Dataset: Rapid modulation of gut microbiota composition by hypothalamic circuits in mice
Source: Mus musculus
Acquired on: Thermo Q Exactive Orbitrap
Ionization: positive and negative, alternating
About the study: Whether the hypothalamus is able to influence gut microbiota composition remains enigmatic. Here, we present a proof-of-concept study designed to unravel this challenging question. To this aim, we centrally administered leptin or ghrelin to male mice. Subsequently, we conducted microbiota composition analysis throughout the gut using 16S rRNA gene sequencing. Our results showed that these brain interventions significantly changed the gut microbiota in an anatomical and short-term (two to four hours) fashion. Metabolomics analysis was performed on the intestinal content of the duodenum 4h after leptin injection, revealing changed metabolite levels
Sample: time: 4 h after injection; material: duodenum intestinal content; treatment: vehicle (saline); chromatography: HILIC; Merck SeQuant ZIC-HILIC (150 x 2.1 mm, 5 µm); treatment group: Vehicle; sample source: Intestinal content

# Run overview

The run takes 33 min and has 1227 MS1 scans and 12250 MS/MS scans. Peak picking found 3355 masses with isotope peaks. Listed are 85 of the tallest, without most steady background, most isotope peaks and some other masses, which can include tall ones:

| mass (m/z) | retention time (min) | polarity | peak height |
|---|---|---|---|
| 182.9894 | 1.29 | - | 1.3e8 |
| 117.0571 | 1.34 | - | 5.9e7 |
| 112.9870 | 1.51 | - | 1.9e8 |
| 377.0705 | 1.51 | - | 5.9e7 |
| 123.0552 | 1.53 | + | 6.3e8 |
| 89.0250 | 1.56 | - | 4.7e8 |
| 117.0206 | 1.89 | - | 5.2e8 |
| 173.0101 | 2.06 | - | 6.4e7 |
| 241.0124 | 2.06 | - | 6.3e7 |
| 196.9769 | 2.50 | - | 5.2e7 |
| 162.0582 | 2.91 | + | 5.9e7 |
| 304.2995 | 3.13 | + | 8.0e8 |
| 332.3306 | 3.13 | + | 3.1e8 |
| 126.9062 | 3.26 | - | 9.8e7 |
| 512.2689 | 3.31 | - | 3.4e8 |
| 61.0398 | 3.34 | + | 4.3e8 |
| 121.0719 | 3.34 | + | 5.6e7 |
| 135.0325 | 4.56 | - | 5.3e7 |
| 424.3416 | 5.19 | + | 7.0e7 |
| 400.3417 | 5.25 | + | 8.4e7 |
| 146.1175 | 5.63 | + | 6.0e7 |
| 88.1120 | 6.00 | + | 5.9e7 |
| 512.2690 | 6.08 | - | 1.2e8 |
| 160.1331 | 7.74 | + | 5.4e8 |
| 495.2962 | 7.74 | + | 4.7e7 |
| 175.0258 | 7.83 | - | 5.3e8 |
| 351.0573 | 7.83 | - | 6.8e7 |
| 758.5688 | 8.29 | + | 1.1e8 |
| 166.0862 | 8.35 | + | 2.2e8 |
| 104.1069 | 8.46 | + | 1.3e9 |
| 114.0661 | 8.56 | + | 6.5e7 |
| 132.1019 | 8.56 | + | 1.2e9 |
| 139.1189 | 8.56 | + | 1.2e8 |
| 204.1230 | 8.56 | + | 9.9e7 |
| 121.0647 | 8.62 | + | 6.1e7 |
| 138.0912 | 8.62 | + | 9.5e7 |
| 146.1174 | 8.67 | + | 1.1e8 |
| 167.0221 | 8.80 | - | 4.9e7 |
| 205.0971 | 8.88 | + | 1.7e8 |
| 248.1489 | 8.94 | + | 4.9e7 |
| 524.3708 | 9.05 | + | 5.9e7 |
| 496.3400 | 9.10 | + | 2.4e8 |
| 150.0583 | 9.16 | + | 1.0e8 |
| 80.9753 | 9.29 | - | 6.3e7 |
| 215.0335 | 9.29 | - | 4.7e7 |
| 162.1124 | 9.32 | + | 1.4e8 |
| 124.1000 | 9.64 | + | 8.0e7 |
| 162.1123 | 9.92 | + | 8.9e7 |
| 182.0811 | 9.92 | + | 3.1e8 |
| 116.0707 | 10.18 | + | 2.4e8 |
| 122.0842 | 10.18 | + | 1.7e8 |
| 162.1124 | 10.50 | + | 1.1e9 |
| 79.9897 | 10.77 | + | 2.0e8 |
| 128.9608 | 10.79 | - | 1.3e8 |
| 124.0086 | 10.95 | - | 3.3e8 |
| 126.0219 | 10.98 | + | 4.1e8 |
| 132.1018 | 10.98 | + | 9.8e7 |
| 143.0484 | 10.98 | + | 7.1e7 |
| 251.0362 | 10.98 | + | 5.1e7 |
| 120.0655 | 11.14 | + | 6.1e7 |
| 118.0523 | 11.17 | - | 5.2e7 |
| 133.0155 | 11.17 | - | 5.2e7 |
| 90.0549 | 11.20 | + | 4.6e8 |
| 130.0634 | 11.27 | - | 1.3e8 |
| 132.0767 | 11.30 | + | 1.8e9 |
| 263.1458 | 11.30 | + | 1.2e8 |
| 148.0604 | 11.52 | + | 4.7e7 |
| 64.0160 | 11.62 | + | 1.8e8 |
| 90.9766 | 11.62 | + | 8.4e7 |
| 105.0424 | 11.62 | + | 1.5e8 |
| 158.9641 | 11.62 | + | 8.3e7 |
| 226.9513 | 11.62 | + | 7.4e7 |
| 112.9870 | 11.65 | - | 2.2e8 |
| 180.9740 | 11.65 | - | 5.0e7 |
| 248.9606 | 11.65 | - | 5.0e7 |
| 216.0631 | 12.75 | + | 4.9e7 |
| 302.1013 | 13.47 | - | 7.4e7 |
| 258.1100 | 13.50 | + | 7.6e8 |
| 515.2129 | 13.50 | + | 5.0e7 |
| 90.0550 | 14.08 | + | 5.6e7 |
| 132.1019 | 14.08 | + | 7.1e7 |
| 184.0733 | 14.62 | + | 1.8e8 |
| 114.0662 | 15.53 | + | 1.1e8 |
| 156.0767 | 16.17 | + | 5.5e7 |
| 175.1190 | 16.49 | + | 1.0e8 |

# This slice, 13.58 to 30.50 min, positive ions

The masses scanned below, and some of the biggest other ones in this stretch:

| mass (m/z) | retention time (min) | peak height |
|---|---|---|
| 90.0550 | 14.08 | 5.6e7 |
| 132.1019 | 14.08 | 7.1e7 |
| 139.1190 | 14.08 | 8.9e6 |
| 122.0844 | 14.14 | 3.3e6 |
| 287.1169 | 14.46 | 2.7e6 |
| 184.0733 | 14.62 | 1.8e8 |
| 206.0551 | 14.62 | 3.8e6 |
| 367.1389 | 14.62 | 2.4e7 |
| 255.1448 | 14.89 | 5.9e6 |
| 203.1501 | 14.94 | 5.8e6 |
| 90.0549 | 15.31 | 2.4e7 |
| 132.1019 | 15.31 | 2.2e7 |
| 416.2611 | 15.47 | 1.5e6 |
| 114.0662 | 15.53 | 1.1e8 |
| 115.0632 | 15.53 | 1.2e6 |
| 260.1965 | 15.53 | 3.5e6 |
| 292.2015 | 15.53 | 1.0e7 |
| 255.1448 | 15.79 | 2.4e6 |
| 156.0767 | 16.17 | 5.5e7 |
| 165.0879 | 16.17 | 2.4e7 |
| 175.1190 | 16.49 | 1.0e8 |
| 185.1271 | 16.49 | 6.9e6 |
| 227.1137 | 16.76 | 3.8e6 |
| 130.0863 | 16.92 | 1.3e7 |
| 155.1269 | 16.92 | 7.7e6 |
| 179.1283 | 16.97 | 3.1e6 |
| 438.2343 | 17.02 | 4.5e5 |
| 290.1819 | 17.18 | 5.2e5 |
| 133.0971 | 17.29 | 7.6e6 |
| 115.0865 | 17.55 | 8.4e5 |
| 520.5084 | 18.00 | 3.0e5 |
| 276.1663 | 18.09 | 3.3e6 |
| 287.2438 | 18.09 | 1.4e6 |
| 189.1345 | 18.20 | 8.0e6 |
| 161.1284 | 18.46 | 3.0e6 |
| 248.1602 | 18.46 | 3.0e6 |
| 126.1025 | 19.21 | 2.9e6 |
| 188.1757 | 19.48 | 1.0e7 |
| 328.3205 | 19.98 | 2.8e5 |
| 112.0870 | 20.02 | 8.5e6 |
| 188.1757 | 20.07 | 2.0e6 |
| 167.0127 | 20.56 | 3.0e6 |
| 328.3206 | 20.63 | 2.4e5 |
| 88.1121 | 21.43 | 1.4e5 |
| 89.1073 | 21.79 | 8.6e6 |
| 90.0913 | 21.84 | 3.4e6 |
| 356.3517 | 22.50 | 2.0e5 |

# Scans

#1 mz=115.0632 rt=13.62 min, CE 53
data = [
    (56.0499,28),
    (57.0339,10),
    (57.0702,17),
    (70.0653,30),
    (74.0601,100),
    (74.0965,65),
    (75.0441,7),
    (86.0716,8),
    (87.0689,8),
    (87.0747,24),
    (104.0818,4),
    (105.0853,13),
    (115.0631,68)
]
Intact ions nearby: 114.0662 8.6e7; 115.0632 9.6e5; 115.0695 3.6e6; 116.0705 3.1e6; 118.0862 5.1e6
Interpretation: Small ions: 75.0441 C3H7O2+, 74.0601 C3H8NO+, 70.0653 C4H8N+, 57.0702 C4H9+, 57.0339 C3H5O+, 56.0499 C3H6N+. No confident formula. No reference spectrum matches. The spectrum may be mixed.

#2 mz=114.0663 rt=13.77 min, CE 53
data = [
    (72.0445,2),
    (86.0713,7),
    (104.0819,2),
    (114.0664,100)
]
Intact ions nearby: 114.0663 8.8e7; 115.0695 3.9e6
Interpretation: Likely Creatinine, CN1CC(=O)NC1=N (C4H7N3O, [M+H]+).
Candidates, with the chance of each:
Creatinine, CN1CC(=O)NC1=N as [M+H]+ 71%
Creatine, CN(CC(=O)O)C(=N)N as [M+H-H2O]+ 5%
other 24%
Fragment ions:
72.0445 = C3H6NO+
86.0713 = C3H8N3+
114.0664 = precursor

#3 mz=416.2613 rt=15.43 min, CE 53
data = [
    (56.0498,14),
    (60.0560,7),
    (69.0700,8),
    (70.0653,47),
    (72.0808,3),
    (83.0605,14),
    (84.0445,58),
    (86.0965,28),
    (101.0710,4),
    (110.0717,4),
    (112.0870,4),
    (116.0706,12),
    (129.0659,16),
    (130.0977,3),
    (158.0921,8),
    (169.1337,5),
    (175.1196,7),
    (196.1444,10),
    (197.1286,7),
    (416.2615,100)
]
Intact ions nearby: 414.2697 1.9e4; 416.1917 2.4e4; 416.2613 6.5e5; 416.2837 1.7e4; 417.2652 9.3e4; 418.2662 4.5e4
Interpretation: Tentatively glutaminylisoleucylarginine, CCC(C)C(NC(=O)C(N)CCC(N)=O)C(=O)NC(CCCN=C(N)N)C(=O)O or a related isomer (C17H33N7O5, [M+H]+). Likely class: Polypeptides.
Candidates for C17H33N7O5 [M+H]+, with the chance of each:
glutaminylisoleucylarginine, CCC(C)C(NC(=O)C(N)CCC(N)=O)C(=O)NC(CCCN=C(N)N)C(=O)O 19%
other 81%
Fragment ions:
56.0498 = C3H6N+
69.0700 = C5H9+
70.0653 = C4H8N+
72.0808 = C4H10N+
83.0605 = C4H7N2+
84.0445 = C4H6NO+
86.0965 = C5H12N+
101.0710 = C4H9N2O+
110.0717 = C5H8N3+
112.0870 = C5H10N3+
116.0706 = C5H10NO2+
129.0659 = C5H9N2O2+
130.0977 = C5H12N3O+
158.0921 = C6H12N3O2+
169.1337 = C9H17N2O+
175.1196 = C6H15N4O2+
196.1444 = C10H18N3O+
197.1286 = C10H17N2O2+
416.2615 = precursor

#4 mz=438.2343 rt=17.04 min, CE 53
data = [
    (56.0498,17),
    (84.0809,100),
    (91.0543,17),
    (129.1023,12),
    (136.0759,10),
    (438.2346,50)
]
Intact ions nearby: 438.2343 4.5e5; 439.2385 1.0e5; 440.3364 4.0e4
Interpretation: Ion formula probably C20H32N5O6+.
Candidates for C20H31N5O6 [M+H]+, with the chance of each:
Gln-Lys-Tyr, NCCCCC(NC(=O)C(N)CCC(N)=O)C(=O)NC(Cc1ccc(O)cc1)C(=O)O 14%
Lys-Tyr-Gln, NCCCCC(N)C(=O)NC(Cc1ccc(O)cc1)C(=O)NC(CCC(N)=O)C(=O)O 6%
Tyr-Lys-Gln, NCCCCC(NC(=O)C(N)Cc1ccc(O)cc1)C(=O)NC(CCC(N)=O)C(=O)O 5%
Lys-Gln-Tyr, NCCCCC(N)C(=O)NC(CCC(N)=O)C(=O)NC(Cc1ccc(O)cc1)C(=O)O 4%
other 71%
Fragment ions:
56.0498 = C3H6N+
84.0809 = C5H10N+
91.0543 = C7H7+
129.1023 = C6H13N2O+
136.0759 = C8H10NO+
438.2346 = precursor

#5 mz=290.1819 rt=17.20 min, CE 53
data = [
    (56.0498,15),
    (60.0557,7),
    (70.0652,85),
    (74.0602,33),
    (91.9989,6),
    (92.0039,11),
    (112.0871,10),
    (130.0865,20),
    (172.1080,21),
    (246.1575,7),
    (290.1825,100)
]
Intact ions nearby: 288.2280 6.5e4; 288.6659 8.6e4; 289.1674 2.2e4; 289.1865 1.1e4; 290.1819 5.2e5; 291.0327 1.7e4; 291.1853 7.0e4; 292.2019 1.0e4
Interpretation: Small ions: 172.1080 C7H14N3O2+, 112.0871 C5H10N3+, 74.0602 C3H8NO+, 70.0652 C4H8N+, 56.0498 C3H6N+. Tentative formulas, best first: C11H24N5O4+, score 0.25. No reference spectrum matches.

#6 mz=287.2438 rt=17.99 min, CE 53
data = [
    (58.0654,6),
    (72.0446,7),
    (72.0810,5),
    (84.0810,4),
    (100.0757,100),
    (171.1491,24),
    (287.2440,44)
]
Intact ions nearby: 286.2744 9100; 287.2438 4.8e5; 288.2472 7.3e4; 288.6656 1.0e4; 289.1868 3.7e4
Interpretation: [M+H]+ of C14H30N4O2; best candidate, uncertain: N1,N12-Diacetylspermine, CC(=O)NCCCNCCCCNCCCNC(C)=O.
Candidates for C14H30N4O2 [M+H]+, with the chance of each:
N1,N12-Diacetylspermine, CC(=O)NCCCNCCCCNCCCNC(C)=O 64%
other 36%
Fragment ions:
58.0654 = C3H8N+
72.0446 = C3H6NO+
72.0810 = C4H10N+
84.0810 = C5H10N+
100.0757 = C5H10NO+
171.1491 = C9H19N2O+
287.2440 = precursor

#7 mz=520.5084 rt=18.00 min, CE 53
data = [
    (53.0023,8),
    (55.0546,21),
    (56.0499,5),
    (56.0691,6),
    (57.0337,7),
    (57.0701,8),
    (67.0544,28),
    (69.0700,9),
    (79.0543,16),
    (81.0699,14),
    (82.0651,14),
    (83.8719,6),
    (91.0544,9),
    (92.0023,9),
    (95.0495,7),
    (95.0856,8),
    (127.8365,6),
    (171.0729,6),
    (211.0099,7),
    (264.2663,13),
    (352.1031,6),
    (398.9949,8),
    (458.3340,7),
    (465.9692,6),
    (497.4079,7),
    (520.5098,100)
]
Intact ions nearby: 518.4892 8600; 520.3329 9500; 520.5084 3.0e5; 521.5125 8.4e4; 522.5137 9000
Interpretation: A weak lead: Cer 34:1;O2, C34H67NO3, [M+H-H2O]+.
Fragment ions:
53.0023 = C3HO+
55.0546 = C4H7+
56.0499 = C3H6N+
57.0337 = C3H5O+
57.0701 = C4H9+
67.0544 = C5H7+
69.0700 = C5H9+
79.0543 = C6H7+
81.0699 = C6H9+
82.0651 = C5H8N+
91.0544 = C7H7+
95.0495 = C6H7O+
95.0856 = C7H11+
520.5098 = precursor

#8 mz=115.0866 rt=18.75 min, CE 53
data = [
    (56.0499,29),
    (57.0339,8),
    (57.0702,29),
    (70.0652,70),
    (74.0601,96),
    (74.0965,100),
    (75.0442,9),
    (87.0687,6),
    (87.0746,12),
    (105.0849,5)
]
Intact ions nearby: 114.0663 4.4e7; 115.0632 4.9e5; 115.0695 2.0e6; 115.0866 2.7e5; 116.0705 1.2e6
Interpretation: The ion is C5H11N2O+. The spectrum may be mixed.
Fragment ions:
56.0499 = C3H6N+
57.0339 = C3H5O+
57.0702 = C4H9+
70.0652 = C4H8N+
74.0601 = C3H8NO+

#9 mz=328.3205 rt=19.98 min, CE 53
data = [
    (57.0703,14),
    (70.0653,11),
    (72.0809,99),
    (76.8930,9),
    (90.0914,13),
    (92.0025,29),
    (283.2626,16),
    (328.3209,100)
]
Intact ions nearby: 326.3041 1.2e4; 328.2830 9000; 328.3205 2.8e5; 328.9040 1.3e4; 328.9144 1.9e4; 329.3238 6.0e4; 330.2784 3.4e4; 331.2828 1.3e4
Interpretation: Likely formula C20H41NO2 ([M+H]+, ion C20H42NO2+).
Candidates for C20H41NO2 [M+H]+, with the chance of each:
2-(dimethylamino)ethyl hexadecanoate, CCCCCCCCCCCCCCCC(=O)OCCN(C)C 16%
1-(dimethylamino)ethyl hexadecanoate, CCCCCCCCCCCCCCCC(=O)OC(C)N(C)C 9%
other 75%
Fragment ions:
57.0703 = C4H9+
70.0653 = C4H8N+
72.0809 = C4H10N+
90.0914 = C4H12NO+
283.2626 = C18H35O2+
328.3209 = precursor

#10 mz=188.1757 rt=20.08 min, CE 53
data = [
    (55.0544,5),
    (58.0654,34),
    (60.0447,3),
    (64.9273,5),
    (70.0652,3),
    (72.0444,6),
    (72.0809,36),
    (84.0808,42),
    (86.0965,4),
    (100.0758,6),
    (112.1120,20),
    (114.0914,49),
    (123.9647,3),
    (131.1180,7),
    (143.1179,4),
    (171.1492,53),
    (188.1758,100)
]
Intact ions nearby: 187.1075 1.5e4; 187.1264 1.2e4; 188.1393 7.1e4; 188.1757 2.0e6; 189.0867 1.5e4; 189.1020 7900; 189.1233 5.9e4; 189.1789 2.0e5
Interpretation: N8-Acetylspermidine, C9H21N3O, [M+H]+, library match (level 2). SMILES CC(O)=NCCCCNCCCN.
Fragment ions:
55.0544 = C4H7+
58.0654 = C3H8N+
60.0447 = C2H6NO+
70.0652 = C4H8N+
72.0444 = C3H6NO+
72.0809 = C4H10N+
84.0808 = C5H10N+
100.0758 = C5H10NO+
112.1120 = C7H14N+
114.0914 = C6H12NO+
131.1180 = C6H15N2O+
143.1179 = C7H15N2O+
171.1492 = C9H19N2O+
188.1758 = precursor

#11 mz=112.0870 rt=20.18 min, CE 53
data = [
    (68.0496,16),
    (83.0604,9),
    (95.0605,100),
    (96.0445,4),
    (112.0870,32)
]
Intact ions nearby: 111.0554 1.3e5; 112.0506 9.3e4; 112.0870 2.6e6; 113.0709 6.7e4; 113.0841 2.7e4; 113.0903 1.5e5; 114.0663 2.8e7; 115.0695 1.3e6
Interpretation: [M+H]+ of Histamine (C5H9N3); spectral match. NCCc1c[nH]cn1 No standard was run, so an isomer is possible.
Fragment ions:
68.0496 = C4H6N+
83.0604 = C4H7N2+
95.0605 = C5H7N2+
112.0870 = precursor

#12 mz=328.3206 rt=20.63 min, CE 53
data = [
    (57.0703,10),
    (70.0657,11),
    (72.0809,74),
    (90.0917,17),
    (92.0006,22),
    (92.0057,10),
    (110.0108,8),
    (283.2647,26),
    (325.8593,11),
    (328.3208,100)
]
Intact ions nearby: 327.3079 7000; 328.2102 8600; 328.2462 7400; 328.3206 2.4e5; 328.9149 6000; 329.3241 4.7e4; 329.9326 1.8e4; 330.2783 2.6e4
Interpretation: Likely formula C20H41NO2 ([M+H]+, ion C20H42NO2+). Likely class: Fatty Acyls.
Candidates for C20H41NO2 [M+H]+, with the chance of each:
2-(dimethylamino)ethyl hexadecanoate, CCCCCCCCCCCCCCCC(=O)OCCN(C)C 16%
1-(dimethylamino)ethyl hexadecanoate, CCCCCCCCCCCCCCCC(=O)OC(C)N(C)C 9%
other 75%
Fragment ions:
57.0703 = C4H9+
70.0657 = C4H8N+
72.0809 = C4H10N+
90.0917 = C4H12NO+
328.3208 = precursor

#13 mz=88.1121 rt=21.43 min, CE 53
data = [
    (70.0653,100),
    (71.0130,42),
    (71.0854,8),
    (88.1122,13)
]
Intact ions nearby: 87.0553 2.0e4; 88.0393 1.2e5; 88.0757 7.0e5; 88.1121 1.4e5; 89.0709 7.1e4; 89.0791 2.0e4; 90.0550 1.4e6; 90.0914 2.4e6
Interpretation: The ion is C5H14N+. The spectrum may be mixed.

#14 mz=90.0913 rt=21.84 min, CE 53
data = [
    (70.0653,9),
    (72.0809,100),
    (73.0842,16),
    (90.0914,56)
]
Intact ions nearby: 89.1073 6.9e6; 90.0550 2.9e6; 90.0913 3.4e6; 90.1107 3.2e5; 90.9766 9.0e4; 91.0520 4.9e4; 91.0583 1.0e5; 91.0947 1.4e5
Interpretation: The ion is C4H12NO+.
Fragment ions:
72.0809 = C4H10N+
90.0914 = precursor

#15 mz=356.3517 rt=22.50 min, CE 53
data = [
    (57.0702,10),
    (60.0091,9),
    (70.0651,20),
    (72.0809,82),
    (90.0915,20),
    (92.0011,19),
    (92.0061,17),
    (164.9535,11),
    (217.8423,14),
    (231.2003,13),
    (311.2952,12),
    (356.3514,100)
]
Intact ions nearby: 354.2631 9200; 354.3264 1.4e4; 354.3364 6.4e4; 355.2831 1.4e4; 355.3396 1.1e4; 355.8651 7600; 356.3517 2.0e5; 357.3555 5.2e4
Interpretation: Likely formula C22H45NO2 ([M+H]+, ion C22H46NO2+). Likely class: Fatty Acyls.
Candidates for C22H45NO2 [M+H]+, with the chance of each:
2-(dimethylamino)ethyl octadecanoate, CCCCCCCCCCCCCCCCCC(=O)OCCN(C)C 28%
1-(dimethylamino)ethyl octadecanoate, CCCCCCCCCCCCCCCCCC(=O)OC(C)N(C)C 4%
other 68%
Fragment ions:
57.0702 = C4H9+
70.0651 = C4H8N+
72.0809 = C4H10N+
90.0915 = C4H12NO+
311.2952 = C20H39O2+
356.3514 = precursor

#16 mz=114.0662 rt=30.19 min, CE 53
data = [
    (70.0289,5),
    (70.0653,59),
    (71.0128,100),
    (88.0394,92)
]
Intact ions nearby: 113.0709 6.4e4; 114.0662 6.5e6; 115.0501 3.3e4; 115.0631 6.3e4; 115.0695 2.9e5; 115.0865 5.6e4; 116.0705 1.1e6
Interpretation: Likely formula C4H7N3O ([M+H]+, ion C4H8N3O+).

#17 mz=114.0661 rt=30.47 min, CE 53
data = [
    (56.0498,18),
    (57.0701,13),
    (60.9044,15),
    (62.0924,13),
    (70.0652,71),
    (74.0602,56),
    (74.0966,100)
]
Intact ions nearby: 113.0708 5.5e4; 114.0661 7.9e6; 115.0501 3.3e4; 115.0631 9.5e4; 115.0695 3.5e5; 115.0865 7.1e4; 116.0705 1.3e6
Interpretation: Ion formula probably C4H8N3O+. A better scan would help confirm this.

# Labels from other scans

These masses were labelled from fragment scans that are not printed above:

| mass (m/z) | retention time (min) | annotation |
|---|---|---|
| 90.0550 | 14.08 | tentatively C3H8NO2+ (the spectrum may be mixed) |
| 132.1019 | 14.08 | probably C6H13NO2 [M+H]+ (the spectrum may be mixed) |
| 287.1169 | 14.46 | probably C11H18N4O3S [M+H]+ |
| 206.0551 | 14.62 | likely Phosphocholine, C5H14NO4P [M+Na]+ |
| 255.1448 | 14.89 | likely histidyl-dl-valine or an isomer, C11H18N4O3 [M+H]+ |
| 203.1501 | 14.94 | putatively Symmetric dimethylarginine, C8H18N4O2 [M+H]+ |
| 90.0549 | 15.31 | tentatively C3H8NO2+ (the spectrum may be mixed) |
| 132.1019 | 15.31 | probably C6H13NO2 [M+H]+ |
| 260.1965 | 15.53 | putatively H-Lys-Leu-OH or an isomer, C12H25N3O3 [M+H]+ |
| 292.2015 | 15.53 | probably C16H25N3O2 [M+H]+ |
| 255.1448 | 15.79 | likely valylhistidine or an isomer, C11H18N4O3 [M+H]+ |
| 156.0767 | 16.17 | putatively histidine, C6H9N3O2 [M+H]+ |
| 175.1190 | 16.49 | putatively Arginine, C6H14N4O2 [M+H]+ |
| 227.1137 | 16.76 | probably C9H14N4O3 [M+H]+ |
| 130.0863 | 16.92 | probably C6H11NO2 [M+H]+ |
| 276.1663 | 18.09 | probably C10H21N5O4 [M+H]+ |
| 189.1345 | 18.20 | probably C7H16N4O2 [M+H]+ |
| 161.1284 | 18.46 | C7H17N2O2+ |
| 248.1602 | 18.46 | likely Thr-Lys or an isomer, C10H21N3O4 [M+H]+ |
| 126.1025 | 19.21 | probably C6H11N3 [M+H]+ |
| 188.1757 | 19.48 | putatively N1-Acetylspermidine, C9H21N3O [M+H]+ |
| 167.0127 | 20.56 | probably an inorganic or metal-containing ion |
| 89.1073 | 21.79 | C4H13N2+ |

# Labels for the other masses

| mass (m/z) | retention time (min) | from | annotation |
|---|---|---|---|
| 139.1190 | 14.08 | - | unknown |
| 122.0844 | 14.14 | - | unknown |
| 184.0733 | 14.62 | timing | probably [M+H]+ of the molecule that gives 206.0551 (likely Phosphocholine) |
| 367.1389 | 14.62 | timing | probably [2M+H]+ of the molecule that gives 206.0551 (likely Phosphocholine) |
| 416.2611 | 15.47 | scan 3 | tentatively glutaminylisoleucylarginine or an isomer, C17H33N7O5 [M+H]+ |
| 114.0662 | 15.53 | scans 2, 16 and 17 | likely Creatinine, C4H7N3O [M+H]+ |
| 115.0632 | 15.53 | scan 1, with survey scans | probably an isotope peak of 114.0662 |
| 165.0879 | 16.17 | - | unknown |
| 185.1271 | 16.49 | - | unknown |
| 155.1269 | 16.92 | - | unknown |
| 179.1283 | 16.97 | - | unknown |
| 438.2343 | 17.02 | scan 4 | tentatively C20H32N5O6+ |
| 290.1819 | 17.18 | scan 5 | unknown |
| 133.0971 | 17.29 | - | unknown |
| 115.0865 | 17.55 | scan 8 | C5H11N2O+ (the spectrum may be mixed) |
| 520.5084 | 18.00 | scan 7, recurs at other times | tentatively Cer 34:1;O2, C34H67NO3 [M+H-H2O]+ (perhaps background, or a peak's tail) |
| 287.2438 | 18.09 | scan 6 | tentatively N1,N12-Diacetylspermine, C14H30N4O2 [M+H]+ |
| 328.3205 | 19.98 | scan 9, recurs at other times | probably C20H41NO2 [M+H]+ (perhaps background, or a peak's tail) |
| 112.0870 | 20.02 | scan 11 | putatively Histamine, C5H9N3 [M+H]+ |
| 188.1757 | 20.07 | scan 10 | putatively N8-Acetylspermidine, C9H21N3O [M+H]+ |
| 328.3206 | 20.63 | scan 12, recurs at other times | probably C20H41NO2 [M+H]+ (perhaps background, or a peak's tail) |
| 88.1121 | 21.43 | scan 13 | probably C5H14N+ (the spectrum may be mixed) |
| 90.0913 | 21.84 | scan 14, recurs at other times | C4H12NO+ (perhaps background, or a peak's tail) |
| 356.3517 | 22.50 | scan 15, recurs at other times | probably C22H45NO2 [M+H]+ (perhaps background, or a peak's tail) |

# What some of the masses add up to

- At 14.62 min, 3 masses probably come from one molecule, likely Phosphocholine (C5H14NO4P): 206.0551 [M+Na]+, 184.0733 [M+H]+ and 367.1389 [2M+H]+.